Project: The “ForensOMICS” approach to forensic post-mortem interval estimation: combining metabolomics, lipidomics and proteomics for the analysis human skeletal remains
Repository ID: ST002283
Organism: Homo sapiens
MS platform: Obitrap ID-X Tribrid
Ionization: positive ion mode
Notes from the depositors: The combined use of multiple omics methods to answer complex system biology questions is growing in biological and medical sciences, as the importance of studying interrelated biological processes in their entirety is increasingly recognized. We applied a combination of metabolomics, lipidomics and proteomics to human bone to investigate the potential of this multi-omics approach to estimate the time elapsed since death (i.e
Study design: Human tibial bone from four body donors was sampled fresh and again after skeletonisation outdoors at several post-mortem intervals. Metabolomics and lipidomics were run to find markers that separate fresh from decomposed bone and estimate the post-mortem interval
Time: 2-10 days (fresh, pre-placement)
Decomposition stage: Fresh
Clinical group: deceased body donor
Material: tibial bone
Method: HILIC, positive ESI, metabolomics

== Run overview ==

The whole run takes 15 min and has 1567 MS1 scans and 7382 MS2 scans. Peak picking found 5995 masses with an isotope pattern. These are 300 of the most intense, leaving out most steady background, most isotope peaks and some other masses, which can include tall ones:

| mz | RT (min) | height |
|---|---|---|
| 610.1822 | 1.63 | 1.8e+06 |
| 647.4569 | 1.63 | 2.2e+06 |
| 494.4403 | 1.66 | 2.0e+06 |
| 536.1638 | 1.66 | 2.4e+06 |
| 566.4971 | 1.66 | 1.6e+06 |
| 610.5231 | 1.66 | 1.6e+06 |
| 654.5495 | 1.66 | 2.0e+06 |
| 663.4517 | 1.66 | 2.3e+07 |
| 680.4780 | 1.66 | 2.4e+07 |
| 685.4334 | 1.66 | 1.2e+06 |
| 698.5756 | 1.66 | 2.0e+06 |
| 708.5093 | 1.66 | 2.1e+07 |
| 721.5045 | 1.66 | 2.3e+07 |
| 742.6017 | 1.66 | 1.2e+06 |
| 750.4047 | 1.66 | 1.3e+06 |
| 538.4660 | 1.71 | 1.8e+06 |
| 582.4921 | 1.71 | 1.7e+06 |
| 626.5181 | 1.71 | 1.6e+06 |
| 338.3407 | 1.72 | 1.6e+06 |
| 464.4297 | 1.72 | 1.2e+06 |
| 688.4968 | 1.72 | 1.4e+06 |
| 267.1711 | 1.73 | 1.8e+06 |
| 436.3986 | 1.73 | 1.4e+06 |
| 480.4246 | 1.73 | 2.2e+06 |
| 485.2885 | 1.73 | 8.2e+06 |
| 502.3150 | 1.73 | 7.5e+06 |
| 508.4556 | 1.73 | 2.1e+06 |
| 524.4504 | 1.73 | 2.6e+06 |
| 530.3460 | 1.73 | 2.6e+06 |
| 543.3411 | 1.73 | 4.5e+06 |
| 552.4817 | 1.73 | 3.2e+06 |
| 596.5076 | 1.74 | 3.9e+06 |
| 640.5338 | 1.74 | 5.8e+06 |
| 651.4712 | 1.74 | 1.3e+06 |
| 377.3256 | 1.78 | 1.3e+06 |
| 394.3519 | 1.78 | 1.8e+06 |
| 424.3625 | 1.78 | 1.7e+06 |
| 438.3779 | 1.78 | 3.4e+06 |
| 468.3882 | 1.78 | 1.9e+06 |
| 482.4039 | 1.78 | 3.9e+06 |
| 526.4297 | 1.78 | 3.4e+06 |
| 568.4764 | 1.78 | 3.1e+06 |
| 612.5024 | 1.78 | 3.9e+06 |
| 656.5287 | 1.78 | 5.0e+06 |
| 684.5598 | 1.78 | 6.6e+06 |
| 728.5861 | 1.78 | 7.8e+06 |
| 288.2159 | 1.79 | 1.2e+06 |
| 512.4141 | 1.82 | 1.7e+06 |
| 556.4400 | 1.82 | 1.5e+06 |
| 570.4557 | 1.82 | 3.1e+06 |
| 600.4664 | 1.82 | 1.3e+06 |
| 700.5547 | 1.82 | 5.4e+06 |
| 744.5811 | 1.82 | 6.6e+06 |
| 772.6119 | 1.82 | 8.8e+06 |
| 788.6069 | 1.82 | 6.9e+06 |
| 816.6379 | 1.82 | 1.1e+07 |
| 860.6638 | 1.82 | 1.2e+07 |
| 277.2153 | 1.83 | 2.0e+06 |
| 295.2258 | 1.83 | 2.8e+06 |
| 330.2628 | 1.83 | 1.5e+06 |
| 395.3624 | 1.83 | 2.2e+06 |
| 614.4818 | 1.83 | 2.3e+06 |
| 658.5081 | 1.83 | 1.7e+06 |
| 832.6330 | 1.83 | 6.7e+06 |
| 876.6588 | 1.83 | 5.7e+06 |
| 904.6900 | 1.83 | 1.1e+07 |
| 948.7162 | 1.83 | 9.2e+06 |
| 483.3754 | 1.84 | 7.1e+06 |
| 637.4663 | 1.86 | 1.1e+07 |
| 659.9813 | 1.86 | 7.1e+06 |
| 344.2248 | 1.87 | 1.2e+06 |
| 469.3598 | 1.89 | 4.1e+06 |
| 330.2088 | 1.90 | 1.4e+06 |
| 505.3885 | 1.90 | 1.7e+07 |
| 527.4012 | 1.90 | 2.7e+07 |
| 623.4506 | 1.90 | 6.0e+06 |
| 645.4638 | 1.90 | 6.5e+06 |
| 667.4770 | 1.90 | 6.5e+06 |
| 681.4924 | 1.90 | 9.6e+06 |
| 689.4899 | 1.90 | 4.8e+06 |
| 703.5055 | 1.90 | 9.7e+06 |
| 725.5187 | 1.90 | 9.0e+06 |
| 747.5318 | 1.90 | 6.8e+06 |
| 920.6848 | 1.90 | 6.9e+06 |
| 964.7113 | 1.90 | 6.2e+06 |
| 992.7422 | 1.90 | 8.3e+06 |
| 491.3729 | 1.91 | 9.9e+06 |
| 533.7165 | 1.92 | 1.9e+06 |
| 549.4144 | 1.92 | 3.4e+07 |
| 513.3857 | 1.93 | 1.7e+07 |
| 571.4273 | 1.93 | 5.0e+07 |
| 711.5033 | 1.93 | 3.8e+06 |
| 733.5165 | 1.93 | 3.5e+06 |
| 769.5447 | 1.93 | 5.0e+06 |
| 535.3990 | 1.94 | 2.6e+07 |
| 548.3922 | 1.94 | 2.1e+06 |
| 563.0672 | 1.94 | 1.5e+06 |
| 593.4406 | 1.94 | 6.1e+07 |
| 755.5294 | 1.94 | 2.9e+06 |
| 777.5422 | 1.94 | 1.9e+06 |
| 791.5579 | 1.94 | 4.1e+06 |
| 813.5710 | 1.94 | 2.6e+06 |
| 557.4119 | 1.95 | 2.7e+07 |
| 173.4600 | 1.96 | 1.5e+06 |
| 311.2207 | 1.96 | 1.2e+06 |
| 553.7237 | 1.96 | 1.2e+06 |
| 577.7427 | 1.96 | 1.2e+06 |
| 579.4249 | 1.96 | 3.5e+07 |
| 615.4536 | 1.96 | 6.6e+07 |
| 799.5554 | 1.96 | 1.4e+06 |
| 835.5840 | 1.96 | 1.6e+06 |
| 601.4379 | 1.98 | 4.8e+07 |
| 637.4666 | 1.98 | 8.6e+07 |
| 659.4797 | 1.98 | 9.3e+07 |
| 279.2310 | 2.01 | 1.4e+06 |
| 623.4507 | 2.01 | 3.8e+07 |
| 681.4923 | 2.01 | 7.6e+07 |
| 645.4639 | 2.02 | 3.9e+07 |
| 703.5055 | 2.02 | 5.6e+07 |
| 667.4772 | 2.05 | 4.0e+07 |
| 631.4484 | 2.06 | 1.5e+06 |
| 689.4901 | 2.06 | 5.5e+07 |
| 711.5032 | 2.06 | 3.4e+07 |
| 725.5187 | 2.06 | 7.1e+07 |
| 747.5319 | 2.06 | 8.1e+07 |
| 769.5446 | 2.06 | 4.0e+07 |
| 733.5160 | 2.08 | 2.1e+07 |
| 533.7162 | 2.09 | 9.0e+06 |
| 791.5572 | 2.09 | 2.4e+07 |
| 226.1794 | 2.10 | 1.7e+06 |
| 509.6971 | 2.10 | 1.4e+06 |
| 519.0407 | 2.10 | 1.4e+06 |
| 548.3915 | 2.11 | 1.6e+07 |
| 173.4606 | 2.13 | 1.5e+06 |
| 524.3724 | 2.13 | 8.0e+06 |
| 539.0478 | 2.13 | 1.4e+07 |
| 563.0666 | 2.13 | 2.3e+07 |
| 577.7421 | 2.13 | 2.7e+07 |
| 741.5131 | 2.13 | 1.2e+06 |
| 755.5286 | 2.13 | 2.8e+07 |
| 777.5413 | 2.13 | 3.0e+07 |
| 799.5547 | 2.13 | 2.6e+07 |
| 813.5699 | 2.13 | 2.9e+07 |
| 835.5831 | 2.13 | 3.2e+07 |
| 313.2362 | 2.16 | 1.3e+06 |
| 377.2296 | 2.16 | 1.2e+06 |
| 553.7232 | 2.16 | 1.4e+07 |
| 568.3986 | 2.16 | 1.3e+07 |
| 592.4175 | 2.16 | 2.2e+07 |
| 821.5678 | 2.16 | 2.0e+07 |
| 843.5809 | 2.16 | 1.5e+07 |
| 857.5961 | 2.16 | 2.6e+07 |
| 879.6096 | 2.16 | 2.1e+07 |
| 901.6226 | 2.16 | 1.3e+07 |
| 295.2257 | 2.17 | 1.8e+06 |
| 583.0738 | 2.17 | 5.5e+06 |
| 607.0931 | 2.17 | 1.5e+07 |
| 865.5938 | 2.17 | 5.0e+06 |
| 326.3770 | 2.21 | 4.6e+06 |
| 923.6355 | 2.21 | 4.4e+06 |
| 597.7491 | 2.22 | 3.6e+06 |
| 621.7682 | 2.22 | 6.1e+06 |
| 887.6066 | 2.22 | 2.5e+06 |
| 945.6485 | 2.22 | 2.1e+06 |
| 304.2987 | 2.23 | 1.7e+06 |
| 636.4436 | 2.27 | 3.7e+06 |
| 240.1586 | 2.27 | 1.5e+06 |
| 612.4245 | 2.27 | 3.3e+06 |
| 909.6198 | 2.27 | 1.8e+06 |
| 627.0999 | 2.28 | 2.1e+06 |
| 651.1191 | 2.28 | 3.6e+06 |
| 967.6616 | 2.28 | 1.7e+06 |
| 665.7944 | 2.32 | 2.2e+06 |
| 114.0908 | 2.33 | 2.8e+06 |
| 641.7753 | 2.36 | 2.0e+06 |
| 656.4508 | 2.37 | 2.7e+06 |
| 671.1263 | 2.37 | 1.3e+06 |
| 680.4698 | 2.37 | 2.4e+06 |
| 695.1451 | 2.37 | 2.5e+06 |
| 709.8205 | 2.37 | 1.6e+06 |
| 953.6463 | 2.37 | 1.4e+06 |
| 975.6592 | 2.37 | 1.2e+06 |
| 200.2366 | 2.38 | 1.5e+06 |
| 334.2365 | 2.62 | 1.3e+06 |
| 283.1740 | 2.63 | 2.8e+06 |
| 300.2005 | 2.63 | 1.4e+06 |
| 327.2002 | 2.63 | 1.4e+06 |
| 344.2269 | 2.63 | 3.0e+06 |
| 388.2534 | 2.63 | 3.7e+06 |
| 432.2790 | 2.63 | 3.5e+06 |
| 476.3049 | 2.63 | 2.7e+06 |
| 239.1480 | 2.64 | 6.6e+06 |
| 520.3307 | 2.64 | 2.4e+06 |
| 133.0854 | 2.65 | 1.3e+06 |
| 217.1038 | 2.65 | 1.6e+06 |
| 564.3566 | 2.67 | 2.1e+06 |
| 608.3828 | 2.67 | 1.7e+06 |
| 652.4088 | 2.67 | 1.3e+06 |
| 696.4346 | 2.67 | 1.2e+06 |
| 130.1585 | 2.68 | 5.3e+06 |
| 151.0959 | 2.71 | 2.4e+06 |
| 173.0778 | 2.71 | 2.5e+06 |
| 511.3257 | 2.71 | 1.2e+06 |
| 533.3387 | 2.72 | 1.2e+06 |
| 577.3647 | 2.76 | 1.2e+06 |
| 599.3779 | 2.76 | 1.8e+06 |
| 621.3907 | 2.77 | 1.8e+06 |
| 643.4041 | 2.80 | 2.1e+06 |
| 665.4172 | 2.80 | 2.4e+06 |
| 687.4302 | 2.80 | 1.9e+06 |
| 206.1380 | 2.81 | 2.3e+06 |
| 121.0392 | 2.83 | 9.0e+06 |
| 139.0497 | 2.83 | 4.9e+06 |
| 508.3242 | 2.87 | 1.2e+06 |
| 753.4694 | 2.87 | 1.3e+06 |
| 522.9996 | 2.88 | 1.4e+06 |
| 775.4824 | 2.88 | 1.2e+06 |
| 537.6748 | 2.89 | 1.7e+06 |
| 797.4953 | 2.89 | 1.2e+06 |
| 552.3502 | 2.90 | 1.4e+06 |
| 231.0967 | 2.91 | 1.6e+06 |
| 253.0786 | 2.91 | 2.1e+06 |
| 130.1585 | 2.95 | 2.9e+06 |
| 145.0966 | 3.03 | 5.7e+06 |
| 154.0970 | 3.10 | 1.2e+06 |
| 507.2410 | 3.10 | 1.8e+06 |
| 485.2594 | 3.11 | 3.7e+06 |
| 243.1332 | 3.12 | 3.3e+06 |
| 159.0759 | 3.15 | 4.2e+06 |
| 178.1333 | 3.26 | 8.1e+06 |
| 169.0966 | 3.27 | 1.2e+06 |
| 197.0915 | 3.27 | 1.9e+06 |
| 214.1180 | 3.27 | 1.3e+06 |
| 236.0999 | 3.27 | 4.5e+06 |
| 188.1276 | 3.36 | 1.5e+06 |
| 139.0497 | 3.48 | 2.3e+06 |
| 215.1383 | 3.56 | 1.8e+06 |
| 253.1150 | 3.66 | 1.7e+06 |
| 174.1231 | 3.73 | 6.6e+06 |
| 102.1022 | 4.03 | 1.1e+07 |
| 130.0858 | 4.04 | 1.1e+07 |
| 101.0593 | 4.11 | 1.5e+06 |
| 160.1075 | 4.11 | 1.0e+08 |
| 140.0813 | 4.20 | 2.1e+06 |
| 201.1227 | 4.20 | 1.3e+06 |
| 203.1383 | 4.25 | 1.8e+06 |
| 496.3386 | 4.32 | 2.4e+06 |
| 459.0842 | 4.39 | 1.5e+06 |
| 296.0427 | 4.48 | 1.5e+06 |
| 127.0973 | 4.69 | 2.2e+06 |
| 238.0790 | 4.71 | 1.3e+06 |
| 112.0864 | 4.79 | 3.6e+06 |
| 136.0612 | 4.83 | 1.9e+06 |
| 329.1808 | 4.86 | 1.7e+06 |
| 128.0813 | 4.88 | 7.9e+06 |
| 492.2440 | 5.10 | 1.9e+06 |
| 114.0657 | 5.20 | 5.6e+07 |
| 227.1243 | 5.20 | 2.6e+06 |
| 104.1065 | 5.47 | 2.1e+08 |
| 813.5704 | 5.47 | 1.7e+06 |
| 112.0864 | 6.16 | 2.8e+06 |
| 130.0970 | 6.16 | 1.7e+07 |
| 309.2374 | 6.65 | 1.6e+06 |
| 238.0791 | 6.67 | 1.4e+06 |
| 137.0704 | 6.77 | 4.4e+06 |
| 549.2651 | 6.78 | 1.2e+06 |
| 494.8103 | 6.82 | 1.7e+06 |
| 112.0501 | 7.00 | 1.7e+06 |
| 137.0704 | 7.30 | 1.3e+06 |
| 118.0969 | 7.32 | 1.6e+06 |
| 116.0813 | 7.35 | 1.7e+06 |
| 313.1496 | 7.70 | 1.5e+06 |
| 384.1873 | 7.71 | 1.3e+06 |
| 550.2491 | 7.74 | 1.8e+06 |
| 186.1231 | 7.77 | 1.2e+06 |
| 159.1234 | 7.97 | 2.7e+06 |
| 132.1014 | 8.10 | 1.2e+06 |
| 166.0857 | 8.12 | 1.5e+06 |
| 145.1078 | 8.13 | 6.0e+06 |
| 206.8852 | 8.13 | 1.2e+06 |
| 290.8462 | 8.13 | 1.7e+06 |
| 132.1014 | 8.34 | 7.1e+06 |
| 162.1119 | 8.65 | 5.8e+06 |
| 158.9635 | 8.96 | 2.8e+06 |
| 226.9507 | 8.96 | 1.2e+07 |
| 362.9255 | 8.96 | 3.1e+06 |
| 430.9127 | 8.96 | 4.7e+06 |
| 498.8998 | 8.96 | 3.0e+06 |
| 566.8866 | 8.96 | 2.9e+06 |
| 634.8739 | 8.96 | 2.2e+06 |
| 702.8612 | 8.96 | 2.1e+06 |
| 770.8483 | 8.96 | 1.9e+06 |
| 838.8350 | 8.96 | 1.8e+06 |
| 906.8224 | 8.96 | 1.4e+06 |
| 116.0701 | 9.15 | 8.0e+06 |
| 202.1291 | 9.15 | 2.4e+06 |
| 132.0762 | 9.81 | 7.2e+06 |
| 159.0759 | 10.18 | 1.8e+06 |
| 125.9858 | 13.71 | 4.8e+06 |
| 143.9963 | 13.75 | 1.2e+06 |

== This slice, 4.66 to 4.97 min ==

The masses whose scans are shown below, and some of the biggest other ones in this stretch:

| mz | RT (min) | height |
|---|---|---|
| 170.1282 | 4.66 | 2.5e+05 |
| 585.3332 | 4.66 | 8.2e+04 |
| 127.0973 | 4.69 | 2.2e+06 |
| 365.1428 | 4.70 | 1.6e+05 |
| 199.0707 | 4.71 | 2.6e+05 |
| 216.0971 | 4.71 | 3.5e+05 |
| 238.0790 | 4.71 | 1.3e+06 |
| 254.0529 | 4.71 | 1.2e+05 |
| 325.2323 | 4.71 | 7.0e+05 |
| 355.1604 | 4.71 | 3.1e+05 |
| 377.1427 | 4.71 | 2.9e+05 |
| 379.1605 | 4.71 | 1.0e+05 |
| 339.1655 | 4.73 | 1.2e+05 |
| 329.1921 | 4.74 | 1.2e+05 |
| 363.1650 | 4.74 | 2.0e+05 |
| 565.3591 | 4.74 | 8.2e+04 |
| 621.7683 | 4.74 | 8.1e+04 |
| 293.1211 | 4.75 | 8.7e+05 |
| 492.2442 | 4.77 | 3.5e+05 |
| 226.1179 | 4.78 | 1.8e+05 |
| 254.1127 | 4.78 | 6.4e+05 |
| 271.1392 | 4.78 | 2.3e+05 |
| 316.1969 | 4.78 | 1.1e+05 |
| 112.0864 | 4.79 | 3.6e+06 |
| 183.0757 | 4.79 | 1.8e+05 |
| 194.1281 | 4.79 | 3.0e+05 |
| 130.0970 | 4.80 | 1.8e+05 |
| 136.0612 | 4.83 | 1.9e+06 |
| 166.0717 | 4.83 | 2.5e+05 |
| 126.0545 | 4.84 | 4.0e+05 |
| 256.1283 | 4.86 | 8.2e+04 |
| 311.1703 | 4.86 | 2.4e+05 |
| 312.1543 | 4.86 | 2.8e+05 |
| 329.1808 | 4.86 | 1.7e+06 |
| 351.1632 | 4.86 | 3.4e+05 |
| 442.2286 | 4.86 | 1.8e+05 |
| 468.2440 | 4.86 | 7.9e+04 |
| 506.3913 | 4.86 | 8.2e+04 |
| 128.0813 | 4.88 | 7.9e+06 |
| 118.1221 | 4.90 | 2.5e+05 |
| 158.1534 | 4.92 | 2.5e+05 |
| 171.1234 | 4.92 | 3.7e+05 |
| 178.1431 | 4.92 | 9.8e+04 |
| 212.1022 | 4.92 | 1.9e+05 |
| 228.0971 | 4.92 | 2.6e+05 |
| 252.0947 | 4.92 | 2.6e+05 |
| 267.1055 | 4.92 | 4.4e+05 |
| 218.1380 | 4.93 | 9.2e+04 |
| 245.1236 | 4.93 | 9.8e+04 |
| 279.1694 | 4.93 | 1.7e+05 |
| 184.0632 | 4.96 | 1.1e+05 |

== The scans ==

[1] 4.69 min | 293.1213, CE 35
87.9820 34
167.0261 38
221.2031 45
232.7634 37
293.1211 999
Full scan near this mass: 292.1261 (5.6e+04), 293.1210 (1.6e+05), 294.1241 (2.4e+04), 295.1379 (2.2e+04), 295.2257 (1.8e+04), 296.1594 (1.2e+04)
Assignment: Best ion formula, uncertain: C11H18N4NaO4+. A better scan would help confirm this.

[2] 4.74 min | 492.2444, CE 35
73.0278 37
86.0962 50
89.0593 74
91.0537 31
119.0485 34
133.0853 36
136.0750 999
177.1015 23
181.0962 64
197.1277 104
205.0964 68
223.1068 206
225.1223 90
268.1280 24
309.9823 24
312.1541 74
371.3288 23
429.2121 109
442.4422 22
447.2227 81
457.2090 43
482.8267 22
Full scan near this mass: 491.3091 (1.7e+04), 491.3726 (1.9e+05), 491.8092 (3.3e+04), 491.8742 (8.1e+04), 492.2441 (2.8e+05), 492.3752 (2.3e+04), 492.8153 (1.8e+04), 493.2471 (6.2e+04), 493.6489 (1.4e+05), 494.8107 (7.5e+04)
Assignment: C23H34N5O7+; most likely C23H33N5O7 as [M+H]+. No structure assigned. Estimated probability 0.89.
Possible structures for C23H33N5O7 [M+H]+ (probability): CC(C)CC(NC(=O)C1CCC(=O)N1)C(=O)NC(CO)C(=O)NC(Cc1ccc(O)cc1)C(N)=O (in silico) 0.14; none of these 0.86
Assigned peaks: 86.0962: C5H12N+; 89.0593: C4H9O2+; 136.0750: C8H10NO+; 181.0962: C9H13N2O2+; 197.1277: C10H17N2O2+; 205.0964: C11H13N2O2+; 223.1068: C11H15N2O3+; 225.1223: C11H17N2O3+; 312.1541: C14H22N3O5+ (loss of C9H12N2O2); 429.2121: C22H29N4O5+ (loss of CH5NO2); 447.2227: C22H31N4O6+ (loss of CH3NO)

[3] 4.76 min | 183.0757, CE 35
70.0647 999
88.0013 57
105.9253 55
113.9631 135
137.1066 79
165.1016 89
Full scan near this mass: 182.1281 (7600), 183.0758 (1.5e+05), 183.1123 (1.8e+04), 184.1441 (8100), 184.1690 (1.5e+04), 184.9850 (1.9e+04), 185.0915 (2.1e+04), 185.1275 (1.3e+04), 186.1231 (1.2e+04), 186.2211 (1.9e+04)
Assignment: Ion formula C8H11N2O3+; adduct and structure open. A better scan would help confirm this. Estimated probability 0.97.
Possible structures for C8H10N2O3 [M+H]+ (probability): 2-[(2S)-pyrrolidin-2-yl]-1,3-oxazole-4-carboxylic acid, O=C(O)c1coc(C2CCCN2)n1 0.12; none of these 0.88
Assigned peaks: 70.0647: C4H8N+ (loss of C4H3NO3)

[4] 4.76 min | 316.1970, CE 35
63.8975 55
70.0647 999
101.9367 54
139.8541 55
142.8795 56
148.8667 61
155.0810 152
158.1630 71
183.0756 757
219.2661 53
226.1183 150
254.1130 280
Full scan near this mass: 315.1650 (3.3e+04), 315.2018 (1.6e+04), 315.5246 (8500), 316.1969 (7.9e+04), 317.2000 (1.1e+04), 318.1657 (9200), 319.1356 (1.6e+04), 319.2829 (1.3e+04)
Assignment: No annotation.

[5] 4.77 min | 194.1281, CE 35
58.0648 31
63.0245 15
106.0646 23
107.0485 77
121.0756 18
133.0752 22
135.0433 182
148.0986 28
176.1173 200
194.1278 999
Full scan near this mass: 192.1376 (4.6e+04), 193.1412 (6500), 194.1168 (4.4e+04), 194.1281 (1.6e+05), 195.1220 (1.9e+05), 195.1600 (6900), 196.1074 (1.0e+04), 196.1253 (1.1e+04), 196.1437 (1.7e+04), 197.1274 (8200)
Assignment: Ion formula C10H16N3O+; adduct and structure open. Estimated probability 0.98.
Assigned peaks: 58.0648: C3H8N+ (loss of C7H8N2O); 106.0646: C7H8N+ (loss of C3H8N2O); 107.0485: C7H7O+ (loss of C3H9N3); 121.0756: C7H9N2+ (loss of C3H7NO); 133.0752: C8H9N2+ (loss of C2H7NO); 148.0986: C9H12N2+•; 176.1173: C10H14N3+ (loss of H2O); 194.1278: C10H16N3O+ precursor

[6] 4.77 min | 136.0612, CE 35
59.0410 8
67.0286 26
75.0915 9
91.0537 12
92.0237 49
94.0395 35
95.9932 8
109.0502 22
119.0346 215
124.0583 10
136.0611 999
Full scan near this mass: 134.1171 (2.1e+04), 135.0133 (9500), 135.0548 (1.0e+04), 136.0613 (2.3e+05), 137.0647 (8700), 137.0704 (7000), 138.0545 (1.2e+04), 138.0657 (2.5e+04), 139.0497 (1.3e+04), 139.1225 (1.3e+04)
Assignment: Ion formula C5H6N5+; adduct and structure open. Estimated probability 1.00.
Assigned peaks: 67.0286: C3H3N2+ (loss of C2H3N3); 92.0237: C4H2N3+ (loss of CH4N2); 94.0395: C4H4N3+ (loss of CH2N2); 109.0502: C4H5N4+ (loss of HCN); 119.0346: C5H3N4+ (loss of NH3); 136.0611: C5H6N5+ precursor

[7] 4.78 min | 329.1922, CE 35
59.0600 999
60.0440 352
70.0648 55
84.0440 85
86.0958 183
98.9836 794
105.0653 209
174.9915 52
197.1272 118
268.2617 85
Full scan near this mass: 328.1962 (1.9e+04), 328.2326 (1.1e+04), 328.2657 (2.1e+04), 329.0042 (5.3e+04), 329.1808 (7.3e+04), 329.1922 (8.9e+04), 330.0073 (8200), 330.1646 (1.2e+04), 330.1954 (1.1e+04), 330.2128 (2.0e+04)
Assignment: Unknown. The spectrum may be mixed.

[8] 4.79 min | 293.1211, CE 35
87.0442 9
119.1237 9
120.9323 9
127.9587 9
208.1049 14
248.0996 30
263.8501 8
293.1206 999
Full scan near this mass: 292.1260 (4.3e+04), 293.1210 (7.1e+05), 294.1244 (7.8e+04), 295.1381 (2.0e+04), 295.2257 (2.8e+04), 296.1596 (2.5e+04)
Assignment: Best ion formula, uncertain: C11H18N4NaO4+. A better scan would help confirm this. Estimated probability 0.80.
Assigned peaks: 87.0442: C4H7O2+; 208.1049: C8H15N3NaO2+ (loss of C3H3NO2); 248.0996: C10H15N3NaO3+ (loss of CH3NO); 293.1206: C11H18N4NaO4+ precursor

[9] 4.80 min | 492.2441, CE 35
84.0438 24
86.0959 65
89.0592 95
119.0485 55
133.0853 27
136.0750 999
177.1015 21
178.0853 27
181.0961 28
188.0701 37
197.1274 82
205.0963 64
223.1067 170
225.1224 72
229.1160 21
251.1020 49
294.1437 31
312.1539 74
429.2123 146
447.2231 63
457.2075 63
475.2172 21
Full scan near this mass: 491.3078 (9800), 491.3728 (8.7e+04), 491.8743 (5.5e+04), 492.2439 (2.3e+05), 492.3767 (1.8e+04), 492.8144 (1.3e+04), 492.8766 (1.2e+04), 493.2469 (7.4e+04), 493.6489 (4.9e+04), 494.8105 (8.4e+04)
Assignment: C23H34N5O7+; most likely C23H33N5O7 as [M+H]+. No structure assigned. Estimated probability 0.89. Likely class: Polypeptides.
Possible structures for C23H33N5O7 [M+H]+ (probability): CC(C)CC(NC(=O)C1CCC(=O)N1)C(=O)NC(CO)C(=O)NC(Cc1ccc(O)cc1)C(N)=O (in silico) 0.14; none of these 0.86
Assigned peaks: 86.0959: C5H12N+; 89.0592: C4H9O2+; 119.0485: C8H7O+; 136.0750: C8H10NO+; 197.1274: C10H17N2O2+; 205.0963: C11H13N2O2+; 223.1067: C11H15N2O3+; 225.1224: C11H17N2O3+; 251.1020: C12H15N2O4+; 312.1539: C14H22N3O5+ (loss of C9H12N2O2); 429.2123: C22H29N4O5+ (loss of CH5NO2)

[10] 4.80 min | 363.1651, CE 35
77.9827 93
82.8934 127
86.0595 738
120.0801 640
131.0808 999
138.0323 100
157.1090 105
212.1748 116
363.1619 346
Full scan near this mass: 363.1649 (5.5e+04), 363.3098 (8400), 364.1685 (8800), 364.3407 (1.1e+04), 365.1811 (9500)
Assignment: C17H23N4O5+; most likely C17H22N4O5 as [M+H]+. No structure assigned. Estimated probability 0.74.
Possible structures for C17H22N4O5 [M+H]+ (probability): NC(=O)C1CC(O)CN1C(=O)C(Cc1ccccc1)NC(=O)CNC=O (in silico) 0.14; none of these 0.86
Assigned peaks: 86.0595: C4H8NO+; 120.0801: C8H10N+; 131.0808: C5H11N2O2+; 363.1619: C17H23N4O5+ precursor

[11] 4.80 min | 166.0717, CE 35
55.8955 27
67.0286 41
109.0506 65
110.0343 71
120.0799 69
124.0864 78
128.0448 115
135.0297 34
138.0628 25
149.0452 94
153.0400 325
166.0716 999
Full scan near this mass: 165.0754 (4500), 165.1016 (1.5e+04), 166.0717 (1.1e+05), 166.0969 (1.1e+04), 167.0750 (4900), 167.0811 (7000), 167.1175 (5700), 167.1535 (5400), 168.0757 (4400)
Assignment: C6H8N5O+; most likely C6H7N5O as [M+H]+. No structure assigned.

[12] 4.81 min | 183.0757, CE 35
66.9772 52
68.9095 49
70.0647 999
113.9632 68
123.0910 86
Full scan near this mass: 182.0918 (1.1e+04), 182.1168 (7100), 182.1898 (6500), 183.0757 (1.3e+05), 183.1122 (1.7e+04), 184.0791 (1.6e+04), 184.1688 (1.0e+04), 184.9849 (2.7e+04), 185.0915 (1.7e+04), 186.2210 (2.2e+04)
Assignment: C8H11N2O3+; most likely C8H10N2O3 as [M+H]+. No structure assigned. Estimated probability 0.85.
Possible structures for C8H10N2O3 [M+H]+ (probability): 2-[(2S)-pyrrolidin-2-yl]-1,3-oxazole-4-carboxylic acid, O=C(O)c1coc(C2CCCN2)n1 0.25; none of these 0.75
Assigned peaks: 70.0647: C4H8N+ (loss of C4H3NO3)

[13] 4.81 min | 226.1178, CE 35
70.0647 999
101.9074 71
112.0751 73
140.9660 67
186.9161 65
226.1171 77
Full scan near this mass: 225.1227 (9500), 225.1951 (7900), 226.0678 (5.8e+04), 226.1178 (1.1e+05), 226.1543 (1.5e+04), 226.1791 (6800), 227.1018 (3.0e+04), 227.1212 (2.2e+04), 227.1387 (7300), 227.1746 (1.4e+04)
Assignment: Best ion formula, uncertain: C10H16N3O3+. Estimated probability 0.83.
Assigned peaks: 70.0647: C4H8N+ (loss of C6H8N2O3); 112.0751: C6H10NO+ (loss of C4H6N2O2); 226.1171: C10H16N3O3+ precursor

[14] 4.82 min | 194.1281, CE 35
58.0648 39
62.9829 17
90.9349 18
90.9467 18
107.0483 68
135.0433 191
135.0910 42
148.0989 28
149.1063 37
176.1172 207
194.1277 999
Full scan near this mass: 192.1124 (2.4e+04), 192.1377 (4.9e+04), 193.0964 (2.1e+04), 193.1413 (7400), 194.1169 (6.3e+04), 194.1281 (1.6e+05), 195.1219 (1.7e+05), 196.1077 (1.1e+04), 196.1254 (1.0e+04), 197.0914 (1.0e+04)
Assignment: Ion formula C10H16N3O+; adduct and structure open. Estimated probability 0.98.
Assigned peaks: 58.0648: C3H8N+ (loss of C7H8N2O); 107.0483: C7H7O+ (loss of C3H9N3); 135.0910: C8H11N2+ (loss of C2H5NO); 148.0989: C9H12N2+•; 149.1063: C9H13N2+ (loss of CH3NO); 176.1172: C10H14N3+ (loss of H2O); 194.1277: C10H16N3O+ precursor

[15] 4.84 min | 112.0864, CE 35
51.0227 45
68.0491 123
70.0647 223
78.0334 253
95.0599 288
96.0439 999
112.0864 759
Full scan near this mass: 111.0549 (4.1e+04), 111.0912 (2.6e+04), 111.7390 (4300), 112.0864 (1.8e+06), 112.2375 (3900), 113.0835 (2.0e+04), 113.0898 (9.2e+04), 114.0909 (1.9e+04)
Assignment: Ion formula C5H10N3+; adduct and structure open. May be an in-source fragment.

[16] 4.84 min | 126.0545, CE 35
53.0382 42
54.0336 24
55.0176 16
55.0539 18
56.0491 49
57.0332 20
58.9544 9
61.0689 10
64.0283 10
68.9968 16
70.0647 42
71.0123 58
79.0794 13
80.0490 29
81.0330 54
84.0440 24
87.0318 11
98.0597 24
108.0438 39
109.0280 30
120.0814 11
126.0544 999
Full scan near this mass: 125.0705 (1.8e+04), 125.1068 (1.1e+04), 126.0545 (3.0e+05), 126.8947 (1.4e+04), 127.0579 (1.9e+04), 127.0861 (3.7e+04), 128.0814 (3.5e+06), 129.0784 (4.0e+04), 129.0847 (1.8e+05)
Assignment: Ion formula C6H8NO2+; adduct and structure open. Estimated probability 1.00.
Assigned peaks: 53.0382: C4H5+ (loss of C2H3NO2); 54.0336: C3H4N+ (loss of C3H4O2); 55.0176: C3H3O+ (loss of C3H5NO); 55.0539: C4H7+ (loss of C2HNO2); 56.0491: C3H6N+ (loss of C3H2O2); 57.0332: C3H5O+ (loss of C3H3NO); 68.9968: C3HO2+ (loss of C3H7N); 70.0647: C4H8N+ (loss of C2O2); 71.0123: C3H3O2+ (loss of C3H5N); 80.0490: C5H6N+ (loss of CH2O2); 81.0330: C5H5O+ (loss of CH3NO); 84.0440: C4H6NO+ (loss of C2H2O); 98.0597: C5H8NO+ (loss of CO); 108.0438: C6H6NO+ (loss of H2O); 109.0280: C6H5O2+ (loss of NH3); 126.0544: C6H8NO2+ precursor

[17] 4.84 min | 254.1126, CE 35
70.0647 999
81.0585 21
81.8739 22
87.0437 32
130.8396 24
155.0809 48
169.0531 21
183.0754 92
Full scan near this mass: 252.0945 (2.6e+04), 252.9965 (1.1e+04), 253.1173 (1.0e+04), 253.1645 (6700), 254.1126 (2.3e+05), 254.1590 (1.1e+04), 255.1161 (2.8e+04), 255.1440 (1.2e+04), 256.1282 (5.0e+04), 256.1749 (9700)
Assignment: Ion formula C11H16N3O4+; adduct and structure open. Estimated probability 0.99.
Assigned peaks: 70.0647: C4H8N+ (loss of C7H8N2O4); 155.0809: C7H11N2O2+ (loss of C4H5NO2); 183.0754: C8H11N2O3+ (loss of C3H5NO)

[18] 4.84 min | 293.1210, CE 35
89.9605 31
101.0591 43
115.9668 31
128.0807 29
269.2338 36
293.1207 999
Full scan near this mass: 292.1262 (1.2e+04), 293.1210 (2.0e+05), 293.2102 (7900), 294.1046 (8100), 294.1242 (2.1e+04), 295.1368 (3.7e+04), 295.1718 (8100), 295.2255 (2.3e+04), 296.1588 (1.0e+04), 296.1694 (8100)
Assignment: Best ion formula, uncertain: C11H18N4NaO4+. A better scan would help confirm this.

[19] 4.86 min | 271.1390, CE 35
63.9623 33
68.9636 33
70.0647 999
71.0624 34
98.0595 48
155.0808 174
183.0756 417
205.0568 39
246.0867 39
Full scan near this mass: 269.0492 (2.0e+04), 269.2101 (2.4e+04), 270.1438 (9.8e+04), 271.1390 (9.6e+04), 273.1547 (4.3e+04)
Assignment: C11H19N4O4+; most likely C11H18N4O4 as [M+H]+. No structure assigned. Estimated probability 0.97. Likely class: Carboxylic acids and derivatives.
Possible structures for C11H18N4O4 [M+H]+ (probability): CC(NC(=O)C1CCCN1C(=O)CNC=O)C(N)=O (in silico) 0.11; CC(NC(=O)CNC(=O)C1CCCN1C=O)C(N)=O (in silico) 0.08; none of these 0.81
Assigned peaks: 70.0647: C4H8N+; 98.0595: C5H8NO+ (loss of C6H11N3O3); 155.0808: C7H11N2O2+ (loss of C4H8N2O2); 183.0756: C8H11N2O3+ (loss of C3H8N2O)

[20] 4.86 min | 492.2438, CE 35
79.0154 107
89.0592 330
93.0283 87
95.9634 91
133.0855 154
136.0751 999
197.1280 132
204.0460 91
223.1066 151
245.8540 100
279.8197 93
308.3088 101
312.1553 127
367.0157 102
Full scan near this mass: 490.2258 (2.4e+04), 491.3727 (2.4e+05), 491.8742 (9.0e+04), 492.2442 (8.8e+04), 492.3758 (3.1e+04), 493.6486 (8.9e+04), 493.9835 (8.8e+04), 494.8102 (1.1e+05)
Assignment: Best ion formula, uncertain: C23H34N5O7+. Estimated probability 0.63. The spectrum may be mixed.
Assigned peaks: 79.0154: C3HN3+•; 89.0592: C4H9O2+; 133.0855: C6H13O3+; 136.0751: C8H10NO+; 197.1280: C10H17N2O2+; 223.1066: C11H15N2O3+; 312.1553: C16H24O6+•

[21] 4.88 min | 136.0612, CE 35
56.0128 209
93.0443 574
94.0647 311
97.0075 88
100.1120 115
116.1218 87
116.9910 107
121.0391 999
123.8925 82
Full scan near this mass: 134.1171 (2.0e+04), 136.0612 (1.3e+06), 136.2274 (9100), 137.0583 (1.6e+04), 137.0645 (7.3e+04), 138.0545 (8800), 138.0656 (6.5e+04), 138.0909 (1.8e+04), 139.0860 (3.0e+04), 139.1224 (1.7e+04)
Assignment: Ion formula C5H6N5+; adduct and structure open.

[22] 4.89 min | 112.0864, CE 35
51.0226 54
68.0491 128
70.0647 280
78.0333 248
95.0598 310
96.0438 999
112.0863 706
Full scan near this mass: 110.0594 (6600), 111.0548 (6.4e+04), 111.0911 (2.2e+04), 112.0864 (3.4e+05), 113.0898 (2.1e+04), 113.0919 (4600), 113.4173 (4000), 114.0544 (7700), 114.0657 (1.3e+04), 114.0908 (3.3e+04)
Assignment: Ion formula C5H10N3+; adduct and structure open. May be an in-source fragment.

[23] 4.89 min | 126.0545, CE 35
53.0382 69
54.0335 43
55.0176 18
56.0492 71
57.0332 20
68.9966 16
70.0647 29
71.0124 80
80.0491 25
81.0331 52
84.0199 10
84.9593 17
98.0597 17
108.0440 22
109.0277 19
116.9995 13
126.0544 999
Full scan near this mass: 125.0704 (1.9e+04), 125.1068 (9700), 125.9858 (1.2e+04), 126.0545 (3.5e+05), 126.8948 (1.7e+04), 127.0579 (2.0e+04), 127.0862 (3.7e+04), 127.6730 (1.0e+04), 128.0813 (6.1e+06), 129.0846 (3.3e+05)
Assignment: Ion formula C6H8NO2+; adduct and structure open. Estimated probability 1.00.
Assigned peaks: 53.0382: C4H5+ (loss of C2H3NO2); 54.0335: C3H4N+ (loss of C3H4O2); 55.0176: C3H3O+ (loss of C3H5NO); 56.0492: C3H6N+ (loss of C3H2O2); 57.0332: C3H5O+ (loss of C3H3NO); 68.9966: C3HO2+ (loss of C3H7N); 70.0647: C4H8N+ (loss of C2O2); 71.0124: C3H3O2+ (loss of C3H5N); 80.0491: C5H6N+ (loss of CH2O2); 81.0331: C5H5O+ (loss of CH3NO); 98.0597: C5H8NO+ (loss of CO); 108.0440: C6H6NO+ (loss of H2O); 109.0277: C6H5O2+ (loss of NH3); 126.0544: C6H8NO2+ precursor

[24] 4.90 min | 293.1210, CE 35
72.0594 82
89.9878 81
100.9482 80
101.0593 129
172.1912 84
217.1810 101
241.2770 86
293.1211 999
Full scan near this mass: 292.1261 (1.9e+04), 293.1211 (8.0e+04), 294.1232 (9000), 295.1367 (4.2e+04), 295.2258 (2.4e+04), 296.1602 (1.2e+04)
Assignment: Comes out with scan 19, and the two masses fit one molecule, C11H18N4O4, as [M+H]+ there and [M+Na]+ here. So this ion is probably C11H18N4NaO4+.

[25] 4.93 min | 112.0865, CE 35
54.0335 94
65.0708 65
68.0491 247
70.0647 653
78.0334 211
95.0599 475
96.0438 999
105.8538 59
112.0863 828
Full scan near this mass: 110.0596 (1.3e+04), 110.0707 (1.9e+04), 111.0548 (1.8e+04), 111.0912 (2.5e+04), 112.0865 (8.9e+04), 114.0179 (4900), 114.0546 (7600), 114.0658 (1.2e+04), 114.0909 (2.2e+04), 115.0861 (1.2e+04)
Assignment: Ion formula C5H10N3+; adduct and structure open. May be an in-source fragment. Estimated probability 1.00.
Assigned peaks: 54.0335: C3H4N+ (loss of C2H6N2); 68.0491: C4H6N+ (loss of CH4N2); 70.0647: C4H8N+ (loss of CH2N2); 95.0599: C5H7N2+ (loss of NH3); 112.0863: C5H10N3+ precursor

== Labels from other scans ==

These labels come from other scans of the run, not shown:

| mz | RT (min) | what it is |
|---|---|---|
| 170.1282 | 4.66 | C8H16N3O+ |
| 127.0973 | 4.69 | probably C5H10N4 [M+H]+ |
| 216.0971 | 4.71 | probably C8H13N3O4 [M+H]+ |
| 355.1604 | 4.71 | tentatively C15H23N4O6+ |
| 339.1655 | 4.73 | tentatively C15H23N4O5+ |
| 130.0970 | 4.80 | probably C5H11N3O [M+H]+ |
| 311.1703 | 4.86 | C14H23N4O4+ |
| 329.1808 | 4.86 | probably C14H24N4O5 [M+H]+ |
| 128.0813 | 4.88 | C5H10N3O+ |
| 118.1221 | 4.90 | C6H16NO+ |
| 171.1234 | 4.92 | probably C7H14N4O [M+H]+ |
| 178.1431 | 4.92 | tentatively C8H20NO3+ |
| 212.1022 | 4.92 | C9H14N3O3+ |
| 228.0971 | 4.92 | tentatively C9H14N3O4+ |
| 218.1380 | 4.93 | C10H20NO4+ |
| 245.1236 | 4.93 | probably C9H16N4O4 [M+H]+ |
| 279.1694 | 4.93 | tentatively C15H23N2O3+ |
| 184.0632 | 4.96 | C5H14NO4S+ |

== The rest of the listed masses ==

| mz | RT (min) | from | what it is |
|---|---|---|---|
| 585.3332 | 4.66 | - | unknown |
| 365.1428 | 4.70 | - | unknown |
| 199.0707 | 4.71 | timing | probably [M+H-NH3]+ of the molecule that gives 216.0971 (C8H13N3O4) |
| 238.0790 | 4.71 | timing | probably [M+Na]+ of the molecule that gives 216.0971 (C8H13N3O4) |
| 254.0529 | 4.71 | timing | probably [M+K]+ of the molecule that gives 216.0971 (C8H13N3O4) |
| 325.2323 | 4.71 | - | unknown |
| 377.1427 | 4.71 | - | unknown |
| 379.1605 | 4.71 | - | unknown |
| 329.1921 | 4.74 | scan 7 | unknown |
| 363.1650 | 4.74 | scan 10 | probably C17H22N4O5 [M+H]+ |
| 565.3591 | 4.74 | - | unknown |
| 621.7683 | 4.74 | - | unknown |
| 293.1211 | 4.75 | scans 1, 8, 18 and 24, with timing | probably [M+Na]+ of the molecule that gives 271.1392 (C11H18N4O4) |
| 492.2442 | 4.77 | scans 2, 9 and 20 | probably C23H33N5O7 [M+H]+ |
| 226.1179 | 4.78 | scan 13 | tentatively C10H16N3O3+ |
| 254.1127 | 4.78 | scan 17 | C11H16N3O4+ |
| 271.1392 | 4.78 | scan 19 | probably C11H18N4O4 [M+H]+ |
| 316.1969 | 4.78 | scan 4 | unknown |
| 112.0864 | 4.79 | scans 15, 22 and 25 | probably C5H10N3+ |
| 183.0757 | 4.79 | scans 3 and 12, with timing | C8H11N2O3+, probably an in-source fragment of the molecule that gives 271.1392 (C11H18N4O4) |
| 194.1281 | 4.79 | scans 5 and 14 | C10H16N3O+ |
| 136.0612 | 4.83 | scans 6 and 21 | C5H6N5+ |
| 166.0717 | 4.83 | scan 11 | probably C6H7N5O [M+H]+ |
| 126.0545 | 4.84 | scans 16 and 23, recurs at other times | C6H8NO2+ (perhaps background, or a peak's tail) |
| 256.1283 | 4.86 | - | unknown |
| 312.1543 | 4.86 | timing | probably [M+H-NH3]+ of the molecule that gives 329.1808 (C14H24N4O5) |
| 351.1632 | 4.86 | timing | probably [M+Na]+ of the molecule that gives 329.1808 (C14H24N4O5) |
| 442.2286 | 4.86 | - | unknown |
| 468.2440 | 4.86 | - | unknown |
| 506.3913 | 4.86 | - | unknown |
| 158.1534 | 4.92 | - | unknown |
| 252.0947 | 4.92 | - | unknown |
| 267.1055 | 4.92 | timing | probably [M+Na]+ of the molecule that gives 245.1236 (C9H16N4O4) |

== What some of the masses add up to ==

- At 4.71 min, 4 masses probably come from one molecule, C8H13N3O4: 216.0971 [M+H]+, 238.0790 [M+Na]+, 254.0529 [M+K]+ and 199.0707 [M+H-NH3]+.
- At 4.78 min, 3 masses probably come from one molecule, C11H18N4O4: 271.1392 [M+H]+, 293.1211 [M+Na]+ and 183.0757 fragment.
- At 4.86 min, 3 masses probably come from one molecule, C14H24N4O5: 329.1808 [M+H]+, 351.1632 [M+Na]+ and 312.1543 [M+H-NH3]+.
- At 4.93 min, 2 masses probably come from one molecule, C9H16N4O4: 245.1236 [M+H]+ and 267.1055 [M+Na]+.